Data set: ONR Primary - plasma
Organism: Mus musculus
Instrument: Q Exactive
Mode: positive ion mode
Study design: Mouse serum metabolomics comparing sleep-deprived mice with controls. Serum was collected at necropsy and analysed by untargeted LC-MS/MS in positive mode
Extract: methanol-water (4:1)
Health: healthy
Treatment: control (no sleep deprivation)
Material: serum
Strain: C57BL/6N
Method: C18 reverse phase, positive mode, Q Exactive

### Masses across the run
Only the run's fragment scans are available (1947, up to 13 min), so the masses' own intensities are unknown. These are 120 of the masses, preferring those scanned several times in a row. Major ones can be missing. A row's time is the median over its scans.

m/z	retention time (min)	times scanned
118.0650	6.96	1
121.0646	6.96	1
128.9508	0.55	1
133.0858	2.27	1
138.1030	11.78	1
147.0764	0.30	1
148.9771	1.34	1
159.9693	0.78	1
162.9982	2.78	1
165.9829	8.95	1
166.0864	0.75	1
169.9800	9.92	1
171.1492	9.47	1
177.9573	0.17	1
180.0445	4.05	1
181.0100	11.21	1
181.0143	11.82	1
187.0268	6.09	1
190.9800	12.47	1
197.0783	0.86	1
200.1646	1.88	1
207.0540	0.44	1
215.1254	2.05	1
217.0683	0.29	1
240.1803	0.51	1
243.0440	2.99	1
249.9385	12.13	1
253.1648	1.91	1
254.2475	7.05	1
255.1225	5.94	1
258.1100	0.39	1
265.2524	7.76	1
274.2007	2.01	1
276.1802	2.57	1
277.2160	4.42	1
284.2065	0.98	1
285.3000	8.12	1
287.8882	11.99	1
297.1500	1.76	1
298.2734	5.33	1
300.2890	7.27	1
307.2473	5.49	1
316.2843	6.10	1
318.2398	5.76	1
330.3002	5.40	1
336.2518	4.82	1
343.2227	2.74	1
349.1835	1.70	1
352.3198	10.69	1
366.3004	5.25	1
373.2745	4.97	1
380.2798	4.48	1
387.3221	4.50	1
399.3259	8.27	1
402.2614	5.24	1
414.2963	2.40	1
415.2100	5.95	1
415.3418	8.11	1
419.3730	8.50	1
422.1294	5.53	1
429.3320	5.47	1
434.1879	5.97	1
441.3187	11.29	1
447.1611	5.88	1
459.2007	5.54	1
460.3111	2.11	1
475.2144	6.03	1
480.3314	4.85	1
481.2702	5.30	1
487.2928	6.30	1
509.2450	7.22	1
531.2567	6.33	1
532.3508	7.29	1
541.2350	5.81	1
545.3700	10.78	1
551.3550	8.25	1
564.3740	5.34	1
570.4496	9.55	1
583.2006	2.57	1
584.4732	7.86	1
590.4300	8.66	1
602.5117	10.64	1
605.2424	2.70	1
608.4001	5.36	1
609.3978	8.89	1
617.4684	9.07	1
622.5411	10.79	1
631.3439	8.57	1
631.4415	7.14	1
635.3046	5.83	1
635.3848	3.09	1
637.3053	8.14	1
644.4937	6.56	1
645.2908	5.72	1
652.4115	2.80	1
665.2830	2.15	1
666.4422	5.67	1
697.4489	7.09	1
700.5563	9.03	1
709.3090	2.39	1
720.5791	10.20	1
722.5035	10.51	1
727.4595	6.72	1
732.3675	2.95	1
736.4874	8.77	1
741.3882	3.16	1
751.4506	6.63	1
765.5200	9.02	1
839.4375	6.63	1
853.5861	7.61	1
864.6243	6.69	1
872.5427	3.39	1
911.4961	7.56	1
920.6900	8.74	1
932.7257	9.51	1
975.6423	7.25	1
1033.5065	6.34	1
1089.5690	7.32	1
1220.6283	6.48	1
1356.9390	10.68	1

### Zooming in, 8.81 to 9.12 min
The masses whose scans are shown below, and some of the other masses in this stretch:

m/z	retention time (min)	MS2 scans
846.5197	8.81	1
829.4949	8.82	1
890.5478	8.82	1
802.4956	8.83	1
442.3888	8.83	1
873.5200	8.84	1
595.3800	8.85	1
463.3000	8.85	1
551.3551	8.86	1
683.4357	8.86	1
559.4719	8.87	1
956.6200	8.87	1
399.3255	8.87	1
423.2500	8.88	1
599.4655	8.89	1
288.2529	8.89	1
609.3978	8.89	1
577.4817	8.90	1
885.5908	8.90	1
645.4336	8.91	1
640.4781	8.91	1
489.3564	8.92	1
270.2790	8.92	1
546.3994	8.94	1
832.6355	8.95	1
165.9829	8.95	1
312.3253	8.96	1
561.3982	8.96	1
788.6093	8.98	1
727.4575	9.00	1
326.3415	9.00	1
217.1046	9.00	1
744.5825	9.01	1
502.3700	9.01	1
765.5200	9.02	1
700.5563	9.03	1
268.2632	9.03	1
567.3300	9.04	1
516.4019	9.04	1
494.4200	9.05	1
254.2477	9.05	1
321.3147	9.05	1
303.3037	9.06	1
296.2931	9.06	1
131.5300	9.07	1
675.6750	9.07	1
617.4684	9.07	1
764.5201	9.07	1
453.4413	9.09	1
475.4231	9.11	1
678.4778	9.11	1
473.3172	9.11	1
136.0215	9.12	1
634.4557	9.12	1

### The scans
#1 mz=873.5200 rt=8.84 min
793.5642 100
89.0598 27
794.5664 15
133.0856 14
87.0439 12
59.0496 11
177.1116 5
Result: Losses from the precursor: SO3 to 793.5642. Fragments with one fitting formula: 89.0598 C4H9O2+, 87.0439 C4H7O2+, 59.0496 C3H7O+. Commonly read as 89.0598 (polyethylene glycol unit), though other structures fit.

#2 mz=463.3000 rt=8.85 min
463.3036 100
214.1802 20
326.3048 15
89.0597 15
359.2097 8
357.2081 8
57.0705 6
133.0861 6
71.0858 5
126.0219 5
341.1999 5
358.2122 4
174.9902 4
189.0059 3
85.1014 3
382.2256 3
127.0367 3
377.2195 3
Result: Fragments with one fitting formula: 89.0597 C4H9O2+, 85.1014 C6H13+, 71.0858 C5H11+, 57.0705 C4H9+. Commonly read as 89.0597 (polyethylene glycol unit), though other structures fit.

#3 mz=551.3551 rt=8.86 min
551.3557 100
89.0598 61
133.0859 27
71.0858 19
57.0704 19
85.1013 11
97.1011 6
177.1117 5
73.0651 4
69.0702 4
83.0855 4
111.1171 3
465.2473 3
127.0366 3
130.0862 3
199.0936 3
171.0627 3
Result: Likely formula C29H52O8 ([M+Na]+, ion C29H52NaO8+). Confidence 0.96.
Possible structures for C29H52O8 [M+Na]+ (probability):
- 36% CCCCCCC(C)(C)c1ccc(OCCOCCOCCOCCOCCOCCOCCO)cc1
- 5% CCCCCCCCCc1ccc(OCCOCCOCCOCCOCCOCCOCCO)cc1
- 59% other
Fragment ions:
- 57.0704 = C4H9+
- 69.0702 = C5H9+
- 71.0858 = C5H11+
- 73.0651 = C4H9O+
- 83.0855 = C6H11+
- 85.1013 = C6H13+
- 97.1011 = C7H13+
- 111.1171 = C8H15+
- 127.0366 = C4H8NaO3+
- 171.0627 = C6H12NaO4+
- 199.0936 = C8H16NaO4+
- 465.2473 = C23H38NaO8+ (loss of C6H14)
- 551.3557 = precursor

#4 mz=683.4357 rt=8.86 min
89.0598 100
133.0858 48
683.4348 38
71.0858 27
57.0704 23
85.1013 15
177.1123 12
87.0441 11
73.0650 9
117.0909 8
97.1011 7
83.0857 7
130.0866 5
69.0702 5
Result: Ranked ion formulas (unconfirmed): C37H63O11+, score 0.78. If right, neutral C37H62O11, [M+H]+. Under C37H63O11+: assigned ions: 117.0909 C6H13O2+, 97.1011 C7H13+, 87.0441 C4H7O2+, 85.1013 C6H13+, 83.0857 C6H11+, 73.0650 C4H9O+, 71.0858 C5H11+, 69.0702 C5H9+, 57.0704 C4H9+.

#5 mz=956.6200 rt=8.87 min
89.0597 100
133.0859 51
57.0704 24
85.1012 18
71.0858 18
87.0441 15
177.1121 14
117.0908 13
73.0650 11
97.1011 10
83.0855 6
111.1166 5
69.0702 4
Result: Fragments with one fitting formula: 117.0908 C6H13O2+, 97.1011 C7H13+, 89.0597 C4H9O2+, 87.0441 C4H7O2+, 85.1012 C6H13+, 83.0855 C6H11+, 73.0650 C4H9O+, 71.0858 C5H11+, 57.0704 C4H9+. Commonly read as 89.0597 (polyethylene glycol unit), though other structures fit.

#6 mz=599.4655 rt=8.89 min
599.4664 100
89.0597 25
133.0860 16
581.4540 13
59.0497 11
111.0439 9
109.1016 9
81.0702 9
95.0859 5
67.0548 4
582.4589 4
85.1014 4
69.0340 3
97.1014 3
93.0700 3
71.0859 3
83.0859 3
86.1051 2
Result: Ion formula C36H64NaO5+; adduct and structure open. Another ion of the same compound would help confirm this. Confidence 0.91.
Fragment ions:
- 59.0497 = C3H7O+
- 67.0548 = C5H7+
- 69.0340 = C4H5O+
- 71.0859 = C5H11+
- 81.0702 = C6H9+
- 83.0859 = C6H11+
- 85.1014 = C6H13+
- 93.0700 = C7H9+
- 95.0859 = C7H11+
- 97.1014 = C7H13+
- 109.1016 = C8H13+
- 111.0439 = C6H7O2+
- 581.4540 = C36H62NaO4+ (loss of H2O)
- 599.4664 = precursor

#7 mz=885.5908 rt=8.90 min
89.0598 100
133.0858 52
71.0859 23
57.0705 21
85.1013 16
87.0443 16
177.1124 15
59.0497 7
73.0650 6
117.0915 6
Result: Fragments with one fitting formula: 117.0915 C6H13O2+, 89.0598 C4H9O2+, 87.0443 C4H7O2+, 85.1013 C6H13+, 73.0650 C4H9O+, 71.0859 C5H11+, 59.0497 C3H7O+, 57.0705 C4H9+. Commonly read as 89.0598 (polyethylene glycol unit), though other structures fit.

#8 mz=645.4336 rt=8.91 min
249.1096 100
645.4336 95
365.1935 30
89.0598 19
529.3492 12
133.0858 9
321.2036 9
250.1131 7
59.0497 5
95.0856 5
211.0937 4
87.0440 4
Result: Likely formula C36H62O8 ([M+Na]+, ion C36H62NaO8+). Confidence 0.94.
Fragment ions:
- 59.0497 = C3H7O+
- 87.0440 = C4H7O2+
- 95.0856 = C7H11+
- 211.0937 = C9H16NaO4+
- 249.1096 = C12H18NaO4+
- 321.2036 = C17H30NaO4+
- 365.1935 = C18H30NaO6+
- 529.3492 = C30H50NaO6+
- 645.4336 = precursor

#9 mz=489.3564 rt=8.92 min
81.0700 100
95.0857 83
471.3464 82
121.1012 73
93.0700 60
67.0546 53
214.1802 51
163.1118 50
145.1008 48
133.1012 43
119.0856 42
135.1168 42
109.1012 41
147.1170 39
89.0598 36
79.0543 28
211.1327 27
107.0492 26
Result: Ion formula C30H49O5+; adduct and structure open. Confidence 1.00.
Fragment ions:
- 67.0546 = C5H7+
- 79.0543 = C6H7+
- 81.0700 = C6H9+
- 93.0700 = C7H9+
- 95.0857 = C7H11+
- 107.0492 = C7H7O+
- 109.1012 = C8H13+
- 119.0856 = C9H11+
- 121.1012 = C9H13+
- 135.1168 = C10H15+
- 145.1008 = C11H13+
- 147.1170 = C11H15+
- 163.1118 = C11H15O+
- 211.1327 = C12H19O3+
- 471.3464 = C30H47O4+ (loss of H2O)

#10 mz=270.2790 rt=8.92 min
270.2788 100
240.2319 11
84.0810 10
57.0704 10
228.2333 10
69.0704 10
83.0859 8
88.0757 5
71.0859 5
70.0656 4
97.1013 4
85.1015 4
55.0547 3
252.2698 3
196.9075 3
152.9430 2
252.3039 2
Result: Ion formula C17H36NO+; adduct and structure open. Confidence 1.00.
Fragment ions:
- 55.0547 = C4H7+
- 57.0704 = C4H9+
- 69.0704 = C5H9+
- 70.0656 = C4H8N+
- 71.0859 = C5H11+
- 83.0859 = C6H11+
- 84.0810 = C5H10N+
- 85.1015 = C6H13+
- 88.0757 = C4H10NO+
- 97.1013 = C7H13+
- 240.2319 = C15H30NO+ (loss of C2H6)
- 270.2788 = precursor

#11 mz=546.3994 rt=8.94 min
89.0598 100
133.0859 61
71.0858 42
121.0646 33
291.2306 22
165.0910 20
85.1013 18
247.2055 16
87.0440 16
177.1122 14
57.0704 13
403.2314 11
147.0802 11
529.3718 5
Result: Elutes with scan 3, and together they fit one molecule, C29H52O8, as [M+Na]+ there and [M+NH4]+ here. Tentatively CCCCCCCCCc1ccc(OCCOCCOCCOCCOCCOCCOCCO)cc1 or a related isomer (C29H52O8, [M+NH4]+). Confidence 0.52. Class: Benzene and substituted derivatives.
Possible structures for C29H52O8 [M+NH4]+ (probability):
- 11% CCCCCCCCCc1ccc(OCCOCCOCCOCCOCCOCCOCCO)cc1
- 11% CCCCCCC(C)(C)c1ccc(OCCOCCOCCOCCOCCOCCOCCO)cc1
- 78% other
Fragment ions:
- 57.0704 = C4H9+
- 71.0858 = C5H11+
- 85.1013 = C6H13+
- 87.0440 = C4H7O2+
- 121.0646 = C8H9O+
- 147.0802 = C10H11O+
- 165.0910 = C10H13O2+
- 247.2055 = C17H27O+
- 403.2314 = C20H35O8+
- 529.3718 = C29H53O8+ (loss of NH3)

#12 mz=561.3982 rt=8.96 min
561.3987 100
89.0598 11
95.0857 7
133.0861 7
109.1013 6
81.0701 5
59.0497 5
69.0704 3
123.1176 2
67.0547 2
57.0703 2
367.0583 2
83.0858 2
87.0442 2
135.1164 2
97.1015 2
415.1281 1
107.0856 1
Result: Fragments with one fitting formula: 135.1164 C10H15+, 109.1013 C8H13+, 107.0856 C8H11+, 97.1015 C7H13+, 95.0857 C7H11+, 89.0598 C4H9O2+, 87.0442 C4H7O2+, 83.0858 C6H11+, 81.0701 C6H9+, 69.0704 C5H9+, 67.0547 C5H7+, 59.0497 C3H7O+, 57.0703 C4H9+. Commonly read as 89.0598 (polyethylene glycol unit), though other structures fit. Ranked ion formulas (unconfirmed): C30H57O9+, score 0.33.

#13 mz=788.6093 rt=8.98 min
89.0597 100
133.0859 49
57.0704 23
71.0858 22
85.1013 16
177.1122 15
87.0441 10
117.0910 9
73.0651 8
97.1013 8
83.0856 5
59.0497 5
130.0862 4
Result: Likely formula C40H82O13 ([M+NH4]+, ion C40H86NO13+). Confidence 0.99.
Fragment ions:
- 57.0704 = C4H9+
- 59.0497 = C3H7O+
- 71.0858 = C5H11+
- 73.0651 = C4H9O+
- 83.0856 = C6H11+
- 85.1013 = C6H13+
- 87.0441 = C4H7O2+
- 89.0597 = C4H9O2+
- 97.1013 = C7H13+
- 117.0910 = C6H13O2+
- 177.1122 = C8H17O4+

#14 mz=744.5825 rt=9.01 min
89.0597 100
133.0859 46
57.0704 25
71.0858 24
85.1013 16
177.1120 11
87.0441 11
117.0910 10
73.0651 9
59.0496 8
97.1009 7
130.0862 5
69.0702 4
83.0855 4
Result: Tentatively CCCCCCCCCCCCCCCCOCCOCCOCCOCCOCCOCCOCCOCCOCCOCCOCCO or a related isomer (C38H78O12, [M+NH4]+). Confidence 0.52.
Possible structures for C38H78O12 [M+NH4]+ (probability):
- 26% CCCCCCCCCCCCCCCCOCCOCCOCCOCCOCCOCCOCCOCCOCCOCCOCCO
- 74% other
Fragment ions:
- 57.0704 = C4H9+
- 59.0496 = C3H7O+
- 69.0702 = C5H9+
- 71.0858 = C5H11+
- 73.0651 = C4H9O+
- 83.0855 = C6H11+
- 85.1013 = C6H13+
- 87.0441 = C4H7O2+
- 89.0597 = C4H9O2+
- 97.1009 = C7H13+
- 117.0910 = C6H13O2+
- 177.1120 = C8H17O4+

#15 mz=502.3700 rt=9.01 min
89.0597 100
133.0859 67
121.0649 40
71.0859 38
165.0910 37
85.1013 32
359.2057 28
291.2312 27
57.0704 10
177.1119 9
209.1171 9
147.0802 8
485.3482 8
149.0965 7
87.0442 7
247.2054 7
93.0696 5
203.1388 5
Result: Fragments with one fitting formula: 149.0965 C10H13O+, 121.0649 C8H9O+, 93.0696 C7H9+, 89.0597 C4H9O2+, 87.0442 C4H7O2+, 85.1013 C6H13+, 71.0859 C5H11+, 57.0704 C4H9+. Commonly read as 89.0597 (polyethylene glycol unit), though other structures fit.

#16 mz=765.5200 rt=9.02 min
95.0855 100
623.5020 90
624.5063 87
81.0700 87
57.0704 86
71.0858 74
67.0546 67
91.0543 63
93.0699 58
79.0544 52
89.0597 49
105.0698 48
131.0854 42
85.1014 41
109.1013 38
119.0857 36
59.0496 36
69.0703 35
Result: Fragments with one fitting formula: 131.0854 C10H11+, 119.0857 C9H11+, 109.1013 C8H13+, 105.0698 C8H9+, 95.0855 C7H11+, 93.0699 C7H9+, 91.0543 C7H7+, 89.0597 C4H9O2+, 85.1014 C6H13+, 81.0700 C6H9+, 79.0544 C6H7+, 71.0858 C5H11+, 69.0703 C5H9+, 67.0546 C5H7+, 59.0496 C3H7O+, 57.0704 C4H9+. Commonly read as 91.0543 (benzyl or tropylium), 89.0597 (polyethylene glycol unit), though other structures fit.

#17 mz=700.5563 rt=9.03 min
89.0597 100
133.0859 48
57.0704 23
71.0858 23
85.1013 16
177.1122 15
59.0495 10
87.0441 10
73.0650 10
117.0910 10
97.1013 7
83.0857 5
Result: Tentatively CCCCCCCCCCCCCCCCOCCOCCOCCOCCOCCOCCOCCOCCOCCOCCO or a related isomer (C36H74O11, [M+NH4]+). Confidence 0.52.
Possible structures for C36H74O11 [M+NH4]+ (probability):
- 40% CCCCCCCCCCCCCCCCOCCOCCOCCOCCOCCOCCOCCOCCOCCOCCO
- 60% other
Fragment ions:
- 57.0704 = C4H9+
- 59.0495 = C3H7O+
- 71.0858 = C5H11+
- 73.0650 = C4H9O+
- 83.0857 = C6H11+
- 85.1013 = C6H13+
- 87.0441 = C4H7O2+
- 89.0597 = C4H9O2+
- 97.1013 = C7H13+
- 117.0910 = C6H13O2+
- 177.1122 = C8H17O4+

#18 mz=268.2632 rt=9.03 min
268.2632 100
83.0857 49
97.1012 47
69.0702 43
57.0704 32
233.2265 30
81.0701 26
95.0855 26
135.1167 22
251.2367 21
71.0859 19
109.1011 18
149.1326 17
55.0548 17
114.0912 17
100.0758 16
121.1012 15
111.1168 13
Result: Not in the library, but it fragments like FA 18:1 amide offset by -14.0157 = -CH2. So [M+H]+ of C17H33NO. Suggests one CH2 fewer (demethylated form or lower homolog).
Fragment ions:
- 55.0548 = C4H7+
- 57.0704 = C4H9+
- 69.0702 = C5H9+
- 71.0859 = C5H11+
- 81.0701 = C6H9+
- 83.0857 = C6H11+
- 95.0855 = C7H11+
- 97.1012 = C7H13+
- 100.0758 = C5H10NO+
- 109.1011 = C8H13+
- 111.1168 = C8H15+
- 114.0912 = C6H12NO+
- 121.1012 = C9H13+
- 135.1167 = C10H15+
- 233.2265 = C17H29+ (loss of H2O + NH3)
- 251.2367 = C17H31O+ (loss of NH3)
- 268.2632 = precursor

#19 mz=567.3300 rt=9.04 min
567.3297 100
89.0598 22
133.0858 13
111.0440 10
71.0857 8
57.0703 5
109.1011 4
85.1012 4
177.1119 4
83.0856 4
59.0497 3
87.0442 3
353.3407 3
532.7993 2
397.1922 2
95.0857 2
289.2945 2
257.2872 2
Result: Fragments with one fitting formula: 111.0440 C6H7O2+, 109.1011 C8H13+, 95.0857 C7H11+, 89.0598 C4H9O2+, 87.0442 C4H7O2+, 85.1012 C6H13+, 83.0856 C6H11+, 71.0857 C5H11+, 59.0497 C3H7O+, 57.0703 C4H9+. Commonly read as 89.0598 (polyethylene glycol unit), though other structures fit. Ranked ion formulas (unconfirmed): C34H47O7+, score 0.27; C27H52O10P+, score 0.18.

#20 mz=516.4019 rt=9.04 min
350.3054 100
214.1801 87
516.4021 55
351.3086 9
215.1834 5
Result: Likely formula C30H55NO4 ([M+Na]+, ion C30H55NNaO4+). Another ion of the same compound would help confirm this. Confidence 0.92.
Fragment ions:
- 214.1801 = C12H24NO2+
- 350.3054 = C22H40NO2+
- 516.4021 = precursor

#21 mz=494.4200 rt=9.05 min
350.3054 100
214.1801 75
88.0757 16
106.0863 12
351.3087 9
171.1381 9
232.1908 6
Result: Elutes with scan 20, and the two masses fit one molecule, C30H55NO4, as [M+Na]+ there and [M+H]+ here. The ion is then C30H56NO4+.
Possible structures for C30H55NO4 [M+H]+ (probability):
- 12% CCCCCC=CCC=CCCCCCCCC(=O)N(CCO)CCOC(=O)CCCCCCC (in silico)
- 6% CCCCCC=CCC=CCCCCCCCC(=O)OCCN(CCO)C(=O)CCCCCCC (in silico)
- 82% other
Fragment ions:
- 88.0757 = C4H10NO+
- 106.0863 = C4H12NO2+
- 171.1381 = C10H19O2+
- 214.1801 = C12H24NO2+
- 232.1908 = C12H26NO3+
- 350.3054 = C22H40NO2+

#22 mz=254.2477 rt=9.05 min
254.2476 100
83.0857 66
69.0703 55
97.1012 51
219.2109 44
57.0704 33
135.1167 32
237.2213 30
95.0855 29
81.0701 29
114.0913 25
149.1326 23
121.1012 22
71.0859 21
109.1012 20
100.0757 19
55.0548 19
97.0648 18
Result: Ion formula C16H32NO+; adduct and structure open. Confidence 1.00. Class: Fatty Acyls.
Fragment ions:
- 55.0548 = C4H7+
- 57.0704 = C4H9+
- 69.0703 = C5H9+
- 71.0859 = C5H11+
- 81.0701 = C6H9+
- 83.0857 = C6H11+
- 95.0855 = C7H11+
- 97.0648 = C6H9O+
- 97.1012 = C7H13+
- 100.0757 = C5H10NO+
- 109.1012 = C8H13+
- 114.0913 = C6H12NO+
- 121.1012 = C9H13+
- 135.1167 = C10H15+
- 219.2109 = C16H27+ (loss of H2O + NH3)
- 237.2213 = C16H29O+ (loss of NH3)
- 254.2476 = precursor

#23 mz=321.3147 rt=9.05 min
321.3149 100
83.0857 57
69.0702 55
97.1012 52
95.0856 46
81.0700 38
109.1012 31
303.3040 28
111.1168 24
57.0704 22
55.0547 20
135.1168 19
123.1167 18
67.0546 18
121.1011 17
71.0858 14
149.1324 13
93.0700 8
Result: Ion formula C22H41O+; adduct and structure open. Possibly formed in the source. Confidence 1.00.
Fragment ions:
- 55.0547 = C4H7+
- 57.0704 = C4H9+
- 67.0546 = C5H7+
- 69.0702 = C5H9+
- 71.0858 = C5H11+
- 81.0700 = C6H9+
- 83.0857 = C6H11+
- 93.0700 = C7H9+
- 95.0856 = C7H11+
- 97.1012 = C7H13+
- 109.1012 = C8H13+
- 111.1168 = C8H15+
- 121.1011 = C9H13+
- 123.1167 = C9H15+
- 135.1168 = C10H15+
- 149.1324 = C11H17+
- 303.3040 = C22H39+ (loss of H2O)
- 321.3149 = precursor

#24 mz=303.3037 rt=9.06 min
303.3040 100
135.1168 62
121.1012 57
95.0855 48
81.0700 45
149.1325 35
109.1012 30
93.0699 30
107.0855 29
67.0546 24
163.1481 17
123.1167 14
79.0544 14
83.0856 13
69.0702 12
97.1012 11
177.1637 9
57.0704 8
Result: Ion formula C22H39+; adduct and structure open. Confidence 0.98.
Possible structures for C22H40O [M+H-H2O]+ (probability):
- 5% 2-ethyl-3-[(2Z,5Z)-octadeca-2,5-dienyl]oxirane, CCCCCCCCCCCCC=CCC=CCC1OC1CC
- 3% CCC=CCC=CCC=CC(O)CCCCCCCCCCC (in silico)
- 3% 2-dodecyl-3-[(2Z,5Z)-octa-2,5-dienyl]oxirane, CCC=CCC=CCC1OC1CCCCCCCCCCCC
- 89% other
Fragment ions:
- 57.0704 = C4H9+
- 67.0546 = C5H7+
- 69.0702 = C5H9+
- 79.0544 = C6H7+
- 81.0700 = C6H9+
- 83.0856 = C6H11+
- 93.0699 = C7H9+
- 95.0855 = C7H11+
- 97.1012 = C7H13+
- 107.0855 = C8H11+
- 109.1012 = C8H13+
- 121.1012 = C9H13+
- 123.1167 = C9H15+
- 135.1168 = C10H15+
- 149.1325 = C11H17+
- 163.1481 = C12H19+
- 177.1637 = C13H21+
- 303.3040 = precursor

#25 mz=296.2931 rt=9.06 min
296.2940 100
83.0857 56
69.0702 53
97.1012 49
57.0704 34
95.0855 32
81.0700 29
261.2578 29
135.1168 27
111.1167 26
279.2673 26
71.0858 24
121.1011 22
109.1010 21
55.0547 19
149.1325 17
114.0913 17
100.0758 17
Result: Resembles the [M+H]+ spectrum of FA 22:1 amide (m/z 338.3417); the precursor differs by -C3H6. Ion C19H38NO+, neutral C19H37NO. Reads as C3H6 fewer (shorter chain).
Fragment ions:
- 55.0547 = C4H7+
- 57.0704 = C4H9+
- 69.0702 = C5H9+
- 71.0858 = C5H11+
- 81.0700 = C6H9+
- 83.0857 = C6H11+
- 95.0855 = C7H11+
- 97.1012 = C7H13+
- 100.0758 = C5H10NO+
- 109.1010 = C8H13+
- 111.1167 = C8H15+
- 114.0913 = C6H12NO+
- 121.1011 = C9H13+
- 135.1168 = C10H15+
- 149.1325 = C11H17+
- 261.2578 = C19H33+ (loss of H2O + NH3)
- 279.2673 = C19H35O+ (loss of NH3)
- 296.2940 = precursor

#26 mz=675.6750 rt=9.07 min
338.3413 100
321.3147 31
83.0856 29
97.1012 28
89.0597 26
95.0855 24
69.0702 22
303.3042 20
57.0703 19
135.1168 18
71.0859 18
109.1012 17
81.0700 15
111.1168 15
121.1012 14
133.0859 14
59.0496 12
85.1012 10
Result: Ion formula C44H87N2O2+; adduct and structure open. Confidence 0.99.
Fragment ions:
- 57.0703 = C4H9+
- 59.0496 = C3H7O+
- 69.0702 = C5H9+
- 71.0859 = C5H11+
- 81.0700 = C6H9+
- 83.0856 = C6H11+
- 85.1012 = C6H13+
- 95.0855 = C7H11+
- 97.1012 = C7H13+
- 109.1012 = C8H13+
- 111.1168 = C8H15+
- 121.1012 = C9H13+
- 135.1168 = C10H15+
- 303.3042 = C22H39+
- 321.3147 = C22H41O+
- 338.3413 = C22H44NO+

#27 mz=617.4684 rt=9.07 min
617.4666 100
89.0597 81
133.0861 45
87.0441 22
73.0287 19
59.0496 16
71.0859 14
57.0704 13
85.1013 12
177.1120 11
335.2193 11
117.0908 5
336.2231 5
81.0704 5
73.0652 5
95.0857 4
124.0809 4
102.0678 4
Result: Fragments with one fitting formula: 117.0908 C6H13O2+, 95.0857 C7H11+, 89.0597 C4H9O2+, 87.0441 C4H7O2+, 85.1013 C6H13+, 81.0704 C6H9+, 73.0652 C4H9O+, 73.0287 C3H5O2+, 71.0859 C5H11+, 59.0496 C3H7O+, 57.0704 C4H9+. Commonly read as 89.0597 (polyethylene glycol unit), though other structures fit.

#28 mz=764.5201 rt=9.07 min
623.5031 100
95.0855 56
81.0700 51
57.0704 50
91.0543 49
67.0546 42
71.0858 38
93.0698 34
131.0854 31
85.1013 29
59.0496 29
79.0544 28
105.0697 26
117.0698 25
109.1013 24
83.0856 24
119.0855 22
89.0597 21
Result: phosphatidylethanolamine; PE 38:6; C43H74NO8P; [M+H]+. Only the total of carbons and double bonds is known.
Fragment ions:
- 57.0704 = C4H9+
- 59.0496 = C3H7O+
- 67.0546 = C5H7+
- 71.0858 = C5H11+
- 79.0544 = C6H7+
- 81.0700 = C6H9+
- 83.0856 = C6H11+
- 85.1013 = C6H13+
- 91.0543 = C7H7+
- 93.0698 = C7H9+
- 95.0855 = C7H11+
- 105.0697 = C8H9+
- 109.1013 = C8H13+
- 117.0698 = C9H9+
- 119.0855 = C9H11+
- 131.0854 = C10H11+
- 623.5031 = C41H67O4+

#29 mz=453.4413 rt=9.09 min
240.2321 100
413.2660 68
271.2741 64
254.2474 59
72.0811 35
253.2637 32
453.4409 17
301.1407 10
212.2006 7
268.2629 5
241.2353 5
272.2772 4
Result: Likely formula C28H56N2O2 ([M+H]+, ion C28H57N2O2+). Confidence 0.94.
Possible structures for C28H56N2O2 [M+H]+ (probability):
- 15% CCCCCCCCCCCC(=O)NCCCN(C)C(=O)CCCCCCCCCCC (in silico)
- 85% other
Fragment ions:
- 72.0811 = C4H10N+
- 212.2006 = C13H26NO+
- 240.2321 = C15H30NO+
- 253.2637 = C16H33N2+
- 254.2474 = C16H32NO+
- 268.2629 = C17H34NO+
- 271.2741 = C16H35N2O+
- 453.4409 = precursor

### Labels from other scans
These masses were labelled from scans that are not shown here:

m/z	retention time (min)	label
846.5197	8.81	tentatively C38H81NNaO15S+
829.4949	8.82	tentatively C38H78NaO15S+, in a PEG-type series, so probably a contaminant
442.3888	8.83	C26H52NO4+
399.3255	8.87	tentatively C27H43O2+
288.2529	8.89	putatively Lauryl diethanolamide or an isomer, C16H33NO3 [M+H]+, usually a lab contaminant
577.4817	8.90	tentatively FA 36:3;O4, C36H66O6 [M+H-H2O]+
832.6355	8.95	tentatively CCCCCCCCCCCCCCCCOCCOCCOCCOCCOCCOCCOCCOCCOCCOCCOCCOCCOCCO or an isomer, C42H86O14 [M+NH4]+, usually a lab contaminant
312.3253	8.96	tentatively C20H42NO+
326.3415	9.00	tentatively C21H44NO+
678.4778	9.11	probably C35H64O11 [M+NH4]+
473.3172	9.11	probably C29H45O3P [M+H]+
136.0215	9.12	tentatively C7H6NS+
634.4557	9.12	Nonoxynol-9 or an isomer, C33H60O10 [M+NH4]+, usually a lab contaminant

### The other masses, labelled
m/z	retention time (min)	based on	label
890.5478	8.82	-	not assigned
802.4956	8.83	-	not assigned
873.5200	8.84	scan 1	not assigned
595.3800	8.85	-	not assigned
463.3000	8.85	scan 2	not assigned
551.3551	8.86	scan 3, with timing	probably [M+Na]+ of the molecule that gives 546.3994 (tentatively CCCCCCCCCc1ccc(OCCOCCOCCOCCOCCOCCOCCO)cc1 or an isomer), usually a lab contaminant
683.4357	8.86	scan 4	not assigned
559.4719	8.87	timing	probably [M+H-2H2O]+ of the molecule that gives 577.4817 (tentatively FA 36:3;O4)
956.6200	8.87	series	probably an ethoxylated polymer, in a series with steps of C2H4O
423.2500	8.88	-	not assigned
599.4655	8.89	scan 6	probably C36H64NaO5+
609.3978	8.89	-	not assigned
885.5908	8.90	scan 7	not assigned
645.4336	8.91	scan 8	probably C36H62O8 [M+Na]+
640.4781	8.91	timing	probably [M+NH4]+ of the molecule that gives 645.4336 (C36H62O8)
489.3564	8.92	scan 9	C30H49O5+
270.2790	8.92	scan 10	C17H36NO+
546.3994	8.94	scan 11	tentatively CCCCCCCCCc1ccc(OCCOCCOCCOCCOCCOCCOCCO)cc1 or an isomer, C29H52O8 [M+NH4]+, usually a lab contaminant
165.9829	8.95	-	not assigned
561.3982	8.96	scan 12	not assigned
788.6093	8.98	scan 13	probably C40H82O13 [M+NH4]+
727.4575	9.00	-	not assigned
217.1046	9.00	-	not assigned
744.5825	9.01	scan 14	tentatively CCCCCCCCCCCCCCCCOCCOCCOCCOCCOCCOCCOCCOCCOCCOCCOCCO or an isomer, C38H78O12 [M+NH4]+, usually a lab contaminant
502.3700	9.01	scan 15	not assigned
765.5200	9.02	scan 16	not assigned
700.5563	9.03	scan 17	tentatively CCCCCCCCCCCCCCCCOCCOCCOCCOCCOCCOCCOCCOCCOCCOCCO or an isomer, C36H74O11 [M+NH4]+, usually a lab contaminant
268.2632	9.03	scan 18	probably C17H33NO [M+H]+
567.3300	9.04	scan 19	not assigned
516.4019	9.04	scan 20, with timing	probably [M+Na]+ of the molecule that gives 494.4200 (C30H55NO4)
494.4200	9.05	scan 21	probably C30H55NO4 [M+H]+
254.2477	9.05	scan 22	C16H32NO+
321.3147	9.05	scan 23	C22H41O+
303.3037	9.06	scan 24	C22H39+
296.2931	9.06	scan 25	probably C19H37NO [M+H]+
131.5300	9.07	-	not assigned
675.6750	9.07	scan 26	C44H87N2O2+
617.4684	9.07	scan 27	not assigned
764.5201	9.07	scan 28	PE 38:6, C43H74NO8P [M+H]+
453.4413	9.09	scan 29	probably C28H56N2O2 [M+H]+
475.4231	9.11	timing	probably [M+Na]+ of the molecule that gives 453.4413 (C28H56N2O2)

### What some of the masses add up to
- At 8.90 min, 2 masses probably come from one molecule, tentatively FA 36:3;O4 (C36H66O6): 577.4817 [M+H-H2O]+ and 559.4719 [M+H-2H2O]+.
- At 8.91 min, 2 masses probably come from one molecule, C36H62O8: 645.4336 [M+Na]+ and 640.4781 [M+NH4]+.
- At 8.94 min, 2 masses probably come from one molecule, tentatively CCCCCCCCCc1ccc(OCCOCCOCCOCCOCCOCCOCCO)cc1 or an isomer (C29H52O8), usually a lab contaminant: 546.3994 [M+NH4]+ and 551.3551 [M+Na]+.
- At 9.05 min, 2 masses probably come from one molecule, C30H55NO4: 494.4200 [M+H]+ and 516.4019 [M+Na]+.
- At 9.09 min, 2 masses probably come from one molecule, C28H56N2O2: 453.4413 [M+H]+ and 475.4231 [M+Na]+.